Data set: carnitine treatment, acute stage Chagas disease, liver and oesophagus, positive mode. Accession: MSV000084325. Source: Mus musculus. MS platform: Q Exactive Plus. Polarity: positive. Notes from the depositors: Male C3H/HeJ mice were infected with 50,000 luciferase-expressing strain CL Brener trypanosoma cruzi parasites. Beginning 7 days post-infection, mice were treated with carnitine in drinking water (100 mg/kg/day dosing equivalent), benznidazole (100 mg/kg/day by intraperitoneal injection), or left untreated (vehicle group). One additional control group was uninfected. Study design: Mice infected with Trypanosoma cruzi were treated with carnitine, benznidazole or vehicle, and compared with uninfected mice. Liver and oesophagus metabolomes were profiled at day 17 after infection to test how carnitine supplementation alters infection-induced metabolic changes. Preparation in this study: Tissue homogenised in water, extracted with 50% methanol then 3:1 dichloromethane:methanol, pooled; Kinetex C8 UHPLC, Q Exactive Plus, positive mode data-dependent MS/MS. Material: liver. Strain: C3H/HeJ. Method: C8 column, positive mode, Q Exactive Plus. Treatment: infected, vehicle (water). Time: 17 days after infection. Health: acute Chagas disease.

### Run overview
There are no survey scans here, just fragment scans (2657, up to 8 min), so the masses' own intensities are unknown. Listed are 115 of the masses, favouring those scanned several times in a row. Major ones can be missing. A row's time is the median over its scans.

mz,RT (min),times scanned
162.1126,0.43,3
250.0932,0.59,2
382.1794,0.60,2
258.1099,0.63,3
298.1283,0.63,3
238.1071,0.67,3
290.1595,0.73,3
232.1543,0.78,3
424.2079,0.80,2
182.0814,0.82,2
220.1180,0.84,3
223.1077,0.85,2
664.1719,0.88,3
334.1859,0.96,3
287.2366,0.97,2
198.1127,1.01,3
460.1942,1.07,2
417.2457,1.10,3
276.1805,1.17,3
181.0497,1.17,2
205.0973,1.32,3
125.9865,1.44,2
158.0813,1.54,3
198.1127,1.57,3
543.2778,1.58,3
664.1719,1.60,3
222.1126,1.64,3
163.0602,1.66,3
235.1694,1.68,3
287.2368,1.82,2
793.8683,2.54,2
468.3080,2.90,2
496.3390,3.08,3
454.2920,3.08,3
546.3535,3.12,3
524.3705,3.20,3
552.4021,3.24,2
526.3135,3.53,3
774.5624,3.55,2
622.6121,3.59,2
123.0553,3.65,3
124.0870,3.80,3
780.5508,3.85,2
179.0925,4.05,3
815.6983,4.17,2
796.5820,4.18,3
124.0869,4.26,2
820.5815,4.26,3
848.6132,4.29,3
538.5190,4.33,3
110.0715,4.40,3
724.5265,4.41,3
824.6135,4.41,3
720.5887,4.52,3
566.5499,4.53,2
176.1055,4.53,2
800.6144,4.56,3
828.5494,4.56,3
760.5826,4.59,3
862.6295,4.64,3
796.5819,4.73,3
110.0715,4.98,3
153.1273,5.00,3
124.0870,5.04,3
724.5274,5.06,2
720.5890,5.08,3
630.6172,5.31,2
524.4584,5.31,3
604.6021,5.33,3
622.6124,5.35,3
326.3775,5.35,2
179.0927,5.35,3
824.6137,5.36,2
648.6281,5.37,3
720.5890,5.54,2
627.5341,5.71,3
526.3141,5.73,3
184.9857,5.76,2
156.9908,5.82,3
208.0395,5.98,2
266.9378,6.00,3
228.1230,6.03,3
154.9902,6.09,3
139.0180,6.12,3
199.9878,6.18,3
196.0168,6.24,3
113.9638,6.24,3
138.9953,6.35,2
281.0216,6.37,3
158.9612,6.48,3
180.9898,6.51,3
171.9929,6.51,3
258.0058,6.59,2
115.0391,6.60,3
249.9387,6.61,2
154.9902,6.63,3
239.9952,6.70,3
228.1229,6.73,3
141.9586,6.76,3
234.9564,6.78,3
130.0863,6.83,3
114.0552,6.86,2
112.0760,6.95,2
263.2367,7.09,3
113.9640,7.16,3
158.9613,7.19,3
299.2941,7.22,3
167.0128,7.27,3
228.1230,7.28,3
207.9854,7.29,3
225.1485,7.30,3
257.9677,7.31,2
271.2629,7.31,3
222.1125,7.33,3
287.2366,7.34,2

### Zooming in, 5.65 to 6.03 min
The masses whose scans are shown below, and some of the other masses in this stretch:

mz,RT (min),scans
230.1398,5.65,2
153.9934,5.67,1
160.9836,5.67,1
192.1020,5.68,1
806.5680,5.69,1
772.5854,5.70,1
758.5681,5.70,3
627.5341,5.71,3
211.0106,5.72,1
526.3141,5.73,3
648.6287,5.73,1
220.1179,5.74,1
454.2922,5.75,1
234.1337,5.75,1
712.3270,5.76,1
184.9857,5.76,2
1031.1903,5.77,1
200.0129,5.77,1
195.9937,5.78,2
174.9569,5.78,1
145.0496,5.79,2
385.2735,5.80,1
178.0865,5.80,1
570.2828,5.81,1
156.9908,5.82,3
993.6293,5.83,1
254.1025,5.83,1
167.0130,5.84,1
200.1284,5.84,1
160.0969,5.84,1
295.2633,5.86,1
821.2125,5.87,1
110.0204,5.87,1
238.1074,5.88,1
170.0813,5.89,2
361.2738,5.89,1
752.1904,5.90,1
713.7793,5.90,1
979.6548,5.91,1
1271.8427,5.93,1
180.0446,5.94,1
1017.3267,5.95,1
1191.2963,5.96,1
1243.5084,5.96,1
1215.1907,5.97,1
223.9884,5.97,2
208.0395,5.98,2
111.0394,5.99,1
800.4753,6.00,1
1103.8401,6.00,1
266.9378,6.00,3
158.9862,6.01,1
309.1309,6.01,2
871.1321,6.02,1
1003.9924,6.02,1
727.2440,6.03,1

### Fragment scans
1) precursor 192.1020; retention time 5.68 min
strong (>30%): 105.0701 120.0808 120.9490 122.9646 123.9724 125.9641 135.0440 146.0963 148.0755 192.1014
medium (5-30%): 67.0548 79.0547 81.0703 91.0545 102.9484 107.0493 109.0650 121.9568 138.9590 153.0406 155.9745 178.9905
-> Composition C11H14NO2+; not identified further. (p = 0.99).
Peaks:
- m/z 192.1014 precursor
- m/z 148.0755 C9H10NO+ loss of C2H4O
- m/z 146.0963 C10H12N+ loss of CH2O2
- m/z 135.0440 C8H7O2+ loss of C3H7N
- m/z 120.0808 C8H10N+ loss of C3H4O2
- m/z 109.0650 C7H9O+ loss of C4H5NO
- m/z 107.0493 C7H7O+ loss of C4H7NO
- m/z 105.0701 C8H9+ loss of C3H5NO2
- m/z 91.0545 C7H7+ loss of C4H7NO2
- m/z 81.0703 C6H9+ loss of C5H5NO2
- m/z 79.0547 C6H7+ loss of C5H7NO2
- m/z 67.0548 C5H7+ loss of C6H7NO2

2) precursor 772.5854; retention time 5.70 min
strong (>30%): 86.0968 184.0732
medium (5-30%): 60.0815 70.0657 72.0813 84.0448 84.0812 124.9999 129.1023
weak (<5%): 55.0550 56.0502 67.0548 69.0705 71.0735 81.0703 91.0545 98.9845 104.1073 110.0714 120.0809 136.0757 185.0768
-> Composition C43H83NO8P+; not identified further. (p = 0.94). Class: Glycerophospholipids.
Peaks:
- m/z 184.0732 C5H15NO4P+
- m/z 124.9999 C2H6O4P+
- m/z 120.0809 C8H10N+
- m/z 86.0968 C5H12N+
- m/z 84.0812 C5H10N+
- m/z 84.0448 C4H6NO+
- m/z 72.0813 C4H10N+
- m/z 70.0657 C4H8N+
- m/z 60.0815 C3H10N+

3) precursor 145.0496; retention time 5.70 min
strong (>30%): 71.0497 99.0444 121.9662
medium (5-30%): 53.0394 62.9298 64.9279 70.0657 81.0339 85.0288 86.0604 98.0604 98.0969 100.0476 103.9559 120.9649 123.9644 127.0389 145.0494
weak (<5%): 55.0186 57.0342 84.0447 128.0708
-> Composition C6H9O4+; not identified further. (p = 1.00).
Peaks:
- m/z 145.0494 precursor
- m/z 127.0389 C6H7O3+ loss of H2O
- m/z 99.0444 C5H7O2+ loss of CH2O2
- m/z 85.0288 C4H5O2+ loss of C2H4O2
- m/z 81.0339 C5H5O+ loss of CH2O2 + H2O
- m/z 71.0497 C4H7O+ loss of C2H2O3
- m/z 57.0342 C3H5O+ loss of C3H4O3
- m/z 55.0186 C3H3O+ loss of C3H6O3
- m/z 53.0394 C4H5+ loss of C2H4O4

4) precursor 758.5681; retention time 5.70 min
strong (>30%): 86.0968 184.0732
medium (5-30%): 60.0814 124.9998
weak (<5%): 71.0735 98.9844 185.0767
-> [M+H]+ of PC 34:2, C42H80NO8P (rule-based lipid annotation).
Peaks:
- m/z 184.0732 C5H15NO4P+
- m/z 124.9998 C2H6O4P+
- m/z 86.0968 C5H12N+
- m/z 60.0814 C3H10N+

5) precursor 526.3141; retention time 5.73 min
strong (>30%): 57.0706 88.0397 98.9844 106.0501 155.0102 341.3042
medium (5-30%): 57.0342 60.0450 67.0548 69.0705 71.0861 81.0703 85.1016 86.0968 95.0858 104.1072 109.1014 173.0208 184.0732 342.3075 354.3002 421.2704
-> [M+H]+ of LPS 18:0, C24H48NO9P. (p = 0.94).
Peaks:
- m/z 421.2704 C21H42O6P+ loss of C3H7NO3
- m/z 354.3002 C21H40NO3+ loss of C3H9O6P
- m/z 341.3042 C21H41O3+ loss of C3H8NO6P
- m/z 184.0732 C5H15NO4P+
- m/z 173.0208 C3H10O6P+
- m/z 155.0102 C3H8O5P+
- m/z 109.1014 C8H13+
- m/z 106.0501 C3H8NO3+
- m/z 104.1072 C5H14NO+
- m/z 98.9844 H4O4P+
- m/z 95.0858 C7H11+
- m/z 88.0397 C3H6NO2+
- m/z 86.0968 C5H12N+
- m/z 85.1016 C6H13+
- m/z 81.0703 C6H9+
- m/z 71.0861 C5H11+
- m/z 69.0705 C5H9+
- m/z 67.0548 C5H7+
- m/z 60.0450 C2H6NO+
- m/z 57.0706 C4H9+
- m/z 57.0342 C3H5O+

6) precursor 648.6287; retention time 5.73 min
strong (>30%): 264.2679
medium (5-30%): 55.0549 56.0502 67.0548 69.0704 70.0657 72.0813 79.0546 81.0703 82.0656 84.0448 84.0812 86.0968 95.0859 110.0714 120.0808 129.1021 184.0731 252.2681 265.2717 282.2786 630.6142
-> Level 3: Cer 18:1;O2/24:1 | C42H81NO3 | [M+H]+.
Peaks:
- m/z 282.2786 C18H36NO+
- m/z 264.2679 C18H34N+
- m/z 252.2681 C17H34N+
- m/z 120.0808 C8H10N+
- m/z 95.0859 C7H11+
- m/z 84.0812 C5H10N+
- m/z 84.0448 C4H6NO+
- m/z 82.0656 C5H8N+
- m/z 81.0703 C6H9+
- m/z 79.0546 C6H7+
- m/z 72.0813 C4H10N+
- m/z 70.0657 C4H8N+
- m/z 69.0704 C5H9+
- m/z 67.0548 C5H7+
- m/z 56.0502 C3H6N+
- m/z 55.0549 C4H7+

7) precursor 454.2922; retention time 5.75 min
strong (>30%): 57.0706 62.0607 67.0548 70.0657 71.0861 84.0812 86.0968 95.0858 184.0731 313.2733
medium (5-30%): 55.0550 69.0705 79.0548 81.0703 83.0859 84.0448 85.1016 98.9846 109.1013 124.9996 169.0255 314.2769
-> Composition C21H45NO7P+; not identified further. (p = 1.00). Class: Glycerophospholipids.
Peaks:
- m/z 313.2733 C19H37O3+ loss of C2H8NO4P
- m/z 184.0731 C5H15NO4P+
- m/z 169.0255 C4H10O5P+
- m/z 124.9996 C2H6O4P+
- m/z 109.1013 C8H13+
- m/z 98.9846 H4O4P+
- m/z 95.0858 C7H11+
- m/z 86.0968 C5H12N+
- m/z 85.1016 C6H13+
- m/z 84.0812 C5H10N+
- m/z 84.0448 C4H6NO+
- m/z 83.0859 C6H11+
- m/z 81.0703 C6H9+
- m/z 79.0548 C6H7+
- m/z 71.0861 C5H11+
- m/z 70.0657 C4H8N+
- m/z 69.0705 C5H9+
- m/z 67.0548 C5H7+
- m/z 62.0607 C2H8NO+
- m/z 57.0706 C4H9+
- m/z 55.0550 C4H7+

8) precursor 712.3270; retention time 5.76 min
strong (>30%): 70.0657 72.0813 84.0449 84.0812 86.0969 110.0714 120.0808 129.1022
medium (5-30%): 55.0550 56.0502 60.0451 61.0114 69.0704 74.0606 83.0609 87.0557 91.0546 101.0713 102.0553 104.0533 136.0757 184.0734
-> Low-mass fragments fit 120.0808 C8H10N+, 110.0714 C5H8N3+, 102.0553 C4H8NO2+, 101.0713 C4H9N2O+, 91.0546 C7H7+, 87.0557 C3H7N2O+, 86.0969 C5H12N+, 84.0812 C5H10N+, 84.0449 C4H6NO+, 83.0609 C4H7N2+, 74.0606 C3H8NO+, 72.0813 C4H10N+, 70.0657 C4H8N+, 69.0704 C5H9+, 60.0451 C2H6NO+, 56.0502 C3H6N+, 55.0550 C4H7+. Possible markers: 120.0808 (phenylalanine immonium), 110.0714 (histidine immonium), 84.0812 (lysine or pipecolate immonium). Formula: undetermined. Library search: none.

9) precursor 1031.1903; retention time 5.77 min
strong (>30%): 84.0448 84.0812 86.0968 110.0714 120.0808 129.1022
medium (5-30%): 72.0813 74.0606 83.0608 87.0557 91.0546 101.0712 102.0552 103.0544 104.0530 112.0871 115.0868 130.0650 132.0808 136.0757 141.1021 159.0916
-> Low-mass fragments fit 159.0916 C10H11N2+, 132.0808 C9H10N+, 130.0650 C9H8N+, 120.0808 C8H10N+, 115.0868 C5H11N2O+, 112.0871 C5H10N3+, 110.0714 C5H8N3+, 103.0544 C8H7+, 102.0552 C4H8NO2+, 101.0712 C4H9N2O+, 91.0546 C7H7+, 87.0557 C3H7N2O+, 86.0968 C5H12N+, 84.0812 C5H10N+, 84.0448 C4H6NO+, 83.0608 C4H7N2+, 74.0606 C3H8NO+, 72.0813 C4H10N+. Possible markers: 120.0808 (phenylalanine immonium), 110.0714 (histidine immonium), 84.0812 (lysine or pipecolate immonium). Formula: undetermined. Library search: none.

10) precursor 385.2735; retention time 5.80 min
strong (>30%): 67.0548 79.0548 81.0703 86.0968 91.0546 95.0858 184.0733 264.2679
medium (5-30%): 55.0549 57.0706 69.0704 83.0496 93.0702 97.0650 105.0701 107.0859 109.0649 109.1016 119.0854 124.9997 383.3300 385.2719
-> Low-mass fragments fit 119.0854 C9H11+, 109.1016 C8H13+, 109.0649 C7H9O+, 107.0859 C8H11+, 105.0701 C8H9+, 97.0650 C6H9O+, 95.0858 C7H11+, 93.0702 C7H9+, 91.0546 C7H7+, 86.0968 C5H12N+, 83.0496 C5H7O+, 81.0703 C6H9+, 79.0548 C6H7+, 69.0704 C5H9+, 67.0548 C5H7+, 57.0706 C4H9+, 55.0549 C4H7+. Possible markers: 91.0546 (benzyl or tropylium). Formula: undetermined. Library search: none.

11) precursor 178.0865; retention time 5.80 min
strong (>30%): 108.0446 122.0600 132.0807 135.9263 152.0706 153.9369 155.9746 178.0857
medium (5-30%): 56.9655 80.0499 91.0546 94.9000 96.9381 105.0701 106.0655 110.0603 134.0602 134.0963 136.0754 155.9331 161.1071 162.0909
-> Ion C10H12NO2+, likely [M+H]+ of C10H11NO2; structure open. (p = 0.78).
Peaks:
- m/z 178.0857 precursor
- m/z 152.0706 C8H10NO2+ loss of C2H2
- m/z 136.0754 C8H10NO+ loss of C2H2O
- m/z 134.0963 C9H12N+ loss of CO2
- m/z 134.0602 C8H8NO+ loss of C2H4O
- m/z 132.0807 C9H10N+ loss of CH2O2
- m/z 122.0600 C7H8NO+ loss of C3H4O
- m/z 110.0603 C6H8NO+ loss of C4H4O
- m/z 108.0446 C6H6NO+ loss of C4H6O
- m/z 106.0655 C7H8N+ loss of C3H4O2
- m/z 105.0701 C8H9+ loss of C2H3NO2
- m/z 91.0546 C7H7+ loss of C3H5NO2
- m/z 80.0499 C5H6N+ loss of C5H6O2

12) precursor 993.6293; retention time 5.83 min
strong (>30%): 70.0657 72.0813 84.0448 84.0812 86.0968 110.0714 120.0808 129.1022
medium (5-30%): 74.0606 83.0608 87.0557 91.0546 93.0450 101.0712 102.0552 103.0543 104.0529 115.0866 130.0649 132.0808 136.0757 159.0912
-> Low-mass fragments fit 159.0912 C10H11N2+, 132.0808 C9H10N+, 130.0649 C9H8N+, 120.0808 C8H10N+, 115.0866 C5H11N2O+, 110.0714 C5H8N3+, 103.0543 C8H7+, 102.0552 C4H8NO2+, 101.0712 C4H9N2O+, 93.0450 C5H5N2+, 91.0546 C7H7+, 87.0557 C3H7N2O+, 86.0968 C5H12N+, 84.0812 C5H10N+, 84.0448 C4H6NO+, 83.0608 C4H7N2+, 74.0606 C3H8NO+, 72.0813 C4H10N+, 70.0657 C4H8N+. Possible markers: 120.0808 (phenylalanine immonium), 110.0714 (histidine immonium), 86.0968 (leucine or isoleucine immonium). Formula: undetermined. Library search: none.

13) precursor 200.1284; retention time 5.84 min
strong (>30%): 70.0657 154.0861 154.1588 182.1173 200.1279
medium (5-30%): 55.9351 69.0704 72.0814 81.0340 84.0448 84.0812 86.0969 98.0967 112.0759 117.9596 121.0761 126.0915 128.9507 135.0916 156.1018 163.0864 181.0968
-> Composition C10H18NO3+; not identified further. (p = 0.98).
Peaks:
- m/z 200.1279 precursor
- m/z 182.1173 C10H16NO2+ loss of H2O
- m/z 156.1018 C8H14NO2+ loss of C2H4O
- m/z 154.0861 C8H12NO2+ loss of C2H6O
- m/z 126.0915 C7H12NO+ loss of C3H6O2
- m/z 112.0759 C6H10NO+ loss of C4H8O2
- m/z 98.0967 C6H12N+ loss of C4H6O3
- m/z 86.0969 C5H12N+ loss of C5H6O3
- m/z 84.0812 C5H10N+ loss of C5H8O3
- m/z 84.0448 C4H6NO+ loss of C6H12O2
- m/z 81.0340 C5H5O+ loss of C5H13NO2
- m/z 72.0814 C4H10N+ loss of C6H8O3
- m/z 70.0657 C4H8N+ loss of C6H10O3
- m/z 69.0704 C5H9+ loss of C5H9NO3

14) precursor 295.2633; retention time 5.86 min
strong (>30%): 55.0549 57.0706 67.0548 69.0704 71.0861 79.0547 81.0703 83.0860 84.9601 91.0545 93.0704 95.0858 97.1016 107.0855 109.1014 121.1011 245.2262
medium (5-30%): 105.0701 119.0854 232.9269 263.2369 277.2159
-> Composition C19H35O2+; not identified further. (p = 1.00). Class: Fatty Acyls.
Peaks:
- m/z 263.2369 C18H31O+ loss of CH4O
- m/z 245.2262 C18H29+
- m/z 121.1011 C9H13+ loss of C10H22O2
- m/z 119.0854 C9H11+
- m/z 109.1014 C8H13+ loss of C11H22O2
- m/z 107.0855 C8H11+ loss of C11H24O2
- m/z 105.0701 C8H9+
- m/z 97.1016 C7H13+ loss of C12H22O2
- m/z 95.0858 C7H11+
- m/z 93.0704 C7H9+
- m/z 91.0545 C7H7+
- m/z 83.0860 C6H11+
- m/z 81.0703 C6H9+
- m/z 79.0547 C6H7+
- m/z 71.0861 C5H11+
- m/z 69.0704 C5H9+
- m/z 67.0548 C5H7+
- m/z 57.0706 C4H9+
- m/z 55.0549 C4H7+

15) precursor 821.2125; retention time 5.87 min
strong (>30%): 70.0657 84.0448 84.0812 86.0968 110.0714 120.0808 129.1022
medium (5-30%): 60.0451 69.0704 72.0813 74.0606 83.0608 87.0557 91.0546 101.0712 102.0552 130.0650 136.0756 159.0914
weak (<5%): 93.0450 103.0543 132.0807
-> Low-mass fragments fit 159.0914 C10H11N2+, 130.0650 C9H8N+, 120.0808 C8H10N+, 110.0714 C5H8N3+, 102.0552 C4H8NO2+, 101.0712 C4H9N2O+, 91.0546 C7H7+, 87.0557 C3H7N2O+, 86.0968 C5H12N+, 84.0812 C5H10N+, 84.0448 C4H6NO+, 83.0608 C4H7N2+, 74.0606 C3H8NO+, 72.0813 C4H10N+, 70.0657 C4H8N+, 69.0704 C5H9+, 60.0451 C2H6NO+. Possible markers: 120.0808 (phenylalanine immonium), 110.0714 (histidine immonium), 84.0812 (lysine or pipecolate immonium). Formula: undetermined. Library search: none.

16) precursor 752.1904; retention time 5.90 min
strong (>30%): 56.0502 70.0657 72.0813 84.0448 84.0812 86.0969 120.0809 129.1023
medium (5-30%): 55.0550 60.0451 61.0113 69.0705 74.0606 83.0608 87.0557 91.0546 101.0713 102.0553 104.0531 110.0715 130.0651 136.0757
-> Low-mass fragments fit 130.0651 C9H8N+, 120.0809 C8H10N+, 110.0715 C5H8N3+, 102.0553 C4H8NO2+, 101.0713 C4H9N2O+, 91.0546 C7H7+, 87.0557 C3H7N2O+, 86.0969 C5H12N+, 84.0812 C5H10N+, 84.0448 C4H6NO+, 83.0608 C4H7N2+, 74.0606 C3H8NO+, 72.0813 C4H10N+, 70.0657 C4H8N+, 69.0705 C5H9+, 60.0451 C2H6NO+, 56.0502 C3H6N+, 55.0550 C4H7+. Possible markers: 120.0809 (phenylalanine immonium), 110.0715 (histidine immonium), 86.0969 (leucine or isoleucine immonium). Formula: undetermined. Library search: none.

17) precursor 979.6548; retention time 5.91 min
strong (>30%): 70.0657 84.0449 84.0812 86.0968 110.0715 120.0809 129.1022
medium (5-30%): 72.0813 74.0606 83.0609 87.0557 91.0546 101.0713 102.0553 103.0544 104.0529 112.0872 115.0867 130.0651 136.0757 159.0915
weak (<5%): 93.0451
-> Low-mass fragments fit 159.0915 C10H11N2+, 130.0651 C9H8N+, 120.0809 C8H10N+, 115.0867 C5H11N2O+, 112.0872 C5H10N3+, 110.0715 C5H8N3+, 103.0544 C8H7+, 102.0553 C4H8NO2+, 101.0713 C4H9N2O+, 91.0546 C7H7+, 87.0557 C3H7N2O+, 86.0968 C5H12N+, 84.0812 C5H10N+, 84.0449 C4H6NO+, 83.0609 C4H7N2+, 74.0606 C3H8NO+, 72.0813 C4H10N+, 70.0657 C4H8N+. Possible markers: 120.0809 (phenylalanine immonium), 110.0715 (histidine immonium), 86.0968 (leucine or isoleucine immonium). Formula: undetermined. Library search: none.

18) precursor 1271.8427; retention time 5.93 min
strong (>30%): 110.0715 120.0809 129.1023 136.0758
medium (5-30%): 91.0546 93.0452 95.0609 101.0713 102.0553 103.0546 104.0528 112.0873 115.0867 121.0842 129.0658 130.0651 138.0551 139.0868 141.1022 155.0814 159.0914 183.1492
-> Low-mass fragments fit 159.0914 C10H11N2+, 139.0868 C7H11N2O+, 138.0551 C7H8NO2+, 130.0651 C9H8N+, 129.0658 C5H9N2O2+, 120.0809 C8H10N+, 115.0867 C5H11N2O+, 112.0873 C5H10N3+, 110.0715 C5H8N3+, 103.0546 C8H7+, 102.0553 C4H8NO2+, 101.0713 C4H9N2O+, 95.0609 C5H7N2+, 93.0452 C5H5N2+, 91.0546 C7H7+. Possible markers: 159.0914 (tryptophan immonium), 120.0809 (phenylalanine immonium), 110.0715 (histidine immonium). Formula: undetermined. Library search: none.

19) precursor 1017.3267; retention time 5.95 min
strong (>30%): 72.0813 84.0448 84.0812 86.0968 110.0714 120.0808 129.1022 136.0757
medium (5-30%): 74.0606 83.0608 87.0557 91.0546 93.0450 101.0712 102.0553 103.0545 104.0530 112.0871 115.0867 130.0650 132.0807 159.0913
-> Low-mass fragments fit 159.0913 C10H11N2+, 132.0807 C9H10N+, 130.0650 C9H8N+, 120.0808 C8H10N+, 115.0867 C5H11N2O+, 112.0871 C5H10N3+, 110.0714 C5H8N3+, 103.0545 C8H7+, 102.0553 C4H8NO2+, 101.0712 C4H9N2O+, 93.0450 C5H5N2+, 91.0546 C7H7+, 87.0557 C3H7N2O+, 86.0968 C5H12N+, 84.0812 C5H10N+, 84.0448 C4H6NO+, 83.0608 C4H7N2+, 74.0606 C3H8NO+, 72.0813 C4H10N+. Possible markers: 120.0808 (phenylalanine immonium), 110.0714 (histidine immonium), 86.0968 (leucine or isoleucine immonium). Formula: undetermined. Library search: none.

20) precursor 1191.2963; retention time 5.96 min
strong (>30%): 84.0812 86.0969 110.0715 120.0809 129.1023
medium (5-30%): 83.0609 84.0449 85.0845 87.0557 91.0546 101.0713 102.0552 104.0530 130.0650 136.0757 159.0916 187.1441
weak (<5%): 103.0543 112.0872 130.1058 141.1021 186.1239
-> Low-mass fragments fit 159.0916 C10H11N2+, 130.0650 C9H8N+, 120.0809 C8H10N+, 110.0715 C5H8N3+, 102.0552 C4H8NO2+, 101.0713 C4H9N2O+, 91.0546 C7H7+, 87.0557 C3H7N2O+, 86.0969 C5H12N+, 84.0812 C5H10N+, 84.0449 C4H6NO+, 83.0609 C4H7N2+. Possible markers: 120.0809 (phenylalanine immonium), 110.0715 (histidine immonium), 86.0969 (leucine or isoleucine immonium). Formula: undetermined. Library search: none.

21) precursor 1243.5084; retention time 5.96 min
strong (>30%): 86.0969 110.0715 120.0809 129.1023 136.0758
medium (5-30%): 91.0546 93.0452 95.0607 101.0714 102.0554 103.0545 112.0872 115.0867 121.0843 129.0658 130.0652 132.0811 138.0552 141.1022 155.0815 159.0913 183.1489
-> Low-mass fragments fit 159.0913 C10H11N2+, 138.0552 C7H8NO2+, 132.0811 C9H10N+, 130.0652 C9H8N+, 129.0658 C5H9N2O2+, 120.0809 C8H10N+, 115.0867 C5H11N2O+, 112.0872 C5H10N3+, 110.0715 C5H8N3+, 103.0545 C8H7+, 102.0554 C4H8NO2+, 101.0714 C4H9N2O+, 95.0607 C5H7N2+, 93.0452 C5H5N2+, 91.0546 C7H7+, 86.0969 C5H12N+. Possible markers: 159.0913 (tryptophan immonium), 120.0809 (phenylalanine immonium), 110.0715 (histidine immonium). Formula: undetermined. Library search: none.

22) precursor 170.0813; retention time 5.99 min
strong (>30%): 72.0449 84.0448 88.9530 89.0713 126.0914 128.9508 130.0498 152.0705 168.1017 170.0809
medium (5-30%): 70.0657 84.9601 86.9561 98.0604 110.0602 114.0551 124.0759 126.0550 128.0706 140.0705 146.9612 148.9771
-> Composition C8H12NO3+; not identified further. (p = 0.94).
Peaks:
- m/z 170.0809 precursor
- m/z 152.0705 C8H10NO2+ loss of H2O
- m/z 140.0705 C7H10NO2+ loss of CH2O
- m/z 130.0498 C5H8NO3+ loss of C3H4
- m/z 128.0706 C6H10NO2+ loss of C2H2O
- m/z 126.0914 C7H12NO+ loss of CO2
- m/z 126.0550 C6H8NO2+ loss of C2H4O
- m/z 124.0759 C7H10NO+ loss of CH2O2
- m/z 114.0551 C5H8NO2+ loss of C3H4O
- m/z 110.0602 C6H8NO+ loss of C2H4O2
- m/z 98.0604 C5H8NO+ loss of C3H4O2
- m/z 84.0448 C4H6NO+ loss of C4H6O2
- m/z 72.0449 C3H6NO+ loss of C5H6O2
- m/z 70.0657 C4H8N+ loss of C4H4O3

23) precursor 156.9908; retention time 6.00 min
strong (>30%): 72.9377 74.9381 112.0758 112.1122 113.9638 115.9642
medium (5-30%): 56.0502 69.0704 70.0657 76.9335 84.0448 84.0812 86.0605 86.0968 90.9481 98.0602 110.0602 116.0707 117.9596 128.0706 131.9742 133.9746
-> Likely inorganic or metal-containing ion. This scan alone may not settle the call. (p = 0.78)

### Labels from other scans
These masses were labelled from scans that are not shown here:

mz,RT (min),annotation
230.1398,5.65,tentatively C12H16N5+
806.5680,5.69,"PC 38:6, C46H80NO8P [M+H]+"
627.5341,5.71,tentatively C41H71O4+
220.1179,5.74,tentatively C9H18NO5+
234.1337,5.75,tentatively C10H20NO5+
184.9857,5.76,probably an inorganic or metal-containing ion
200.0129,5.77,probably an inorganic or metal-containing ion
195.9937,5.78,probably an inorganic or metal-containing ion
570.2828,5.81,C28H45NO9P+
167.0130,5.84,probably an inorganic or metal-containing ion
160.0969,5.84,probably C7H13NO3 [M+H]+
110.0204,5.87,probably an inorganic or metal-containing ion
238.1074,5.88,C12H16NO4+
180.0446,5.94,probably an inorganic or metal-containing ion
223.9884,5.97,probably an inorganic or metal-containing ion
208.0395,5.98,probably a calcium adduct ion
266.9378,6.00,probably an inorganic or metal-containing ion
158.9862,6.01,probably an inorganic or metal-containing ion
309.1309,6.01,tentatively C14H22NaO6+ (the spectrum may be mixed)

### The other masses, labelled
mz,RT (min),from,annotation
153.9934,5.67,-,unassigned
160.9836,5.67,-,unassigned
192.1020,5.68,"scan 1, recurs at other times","C11H14NO2+ (perhaps background, or a peak's tail)"
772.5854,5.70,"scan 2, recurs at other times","C43H83NO8P+ (perhaps background, or a peak's tail)"
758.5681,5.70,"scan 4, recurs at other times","PC 34:2, C42H80NO8P [M+H]+ (perhaps background, or a peak's tail)"
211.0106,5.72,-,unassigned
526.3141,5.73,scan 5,"LPS 18:0, C24H48NO9P [M+H]+"
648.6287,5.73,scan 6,"Cer 18:1;O2/24:1, C42H81NO3 [M+H]+"
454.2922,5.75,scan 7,C21H45NO7P+
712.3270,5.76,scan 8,unassigned
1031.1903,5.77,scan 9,unassigned
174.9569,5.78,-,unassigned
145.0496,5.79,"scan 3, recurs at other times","C6H9O4+ (perhaps background, or a peak's tail)"
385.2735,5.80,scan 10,unassigned
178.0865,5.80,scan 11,probably C10H11NO2 [M+H]+
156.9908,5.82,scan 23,probably an inorganic or metal-containing ion
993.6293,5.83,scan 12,unassigned
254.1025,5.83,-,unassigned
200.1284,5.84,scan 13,C10H18NO3+
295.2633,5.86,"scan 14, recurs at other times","C19H35O2+ (perhaps background, or a peak's tail)"
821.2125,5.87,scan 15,unassigned
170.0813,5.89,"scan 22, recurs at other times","C8H12NO3+ (perhaps background, or a peak's tail)"
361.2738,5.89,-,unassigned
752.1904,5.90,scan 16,unassigned
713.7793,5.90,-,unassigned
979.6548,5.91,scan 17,unassigned
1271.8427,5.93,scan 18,unassigned
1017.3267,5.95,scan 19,unassigned
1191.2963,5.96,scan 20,unassigned
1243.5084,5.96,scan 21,unassigned
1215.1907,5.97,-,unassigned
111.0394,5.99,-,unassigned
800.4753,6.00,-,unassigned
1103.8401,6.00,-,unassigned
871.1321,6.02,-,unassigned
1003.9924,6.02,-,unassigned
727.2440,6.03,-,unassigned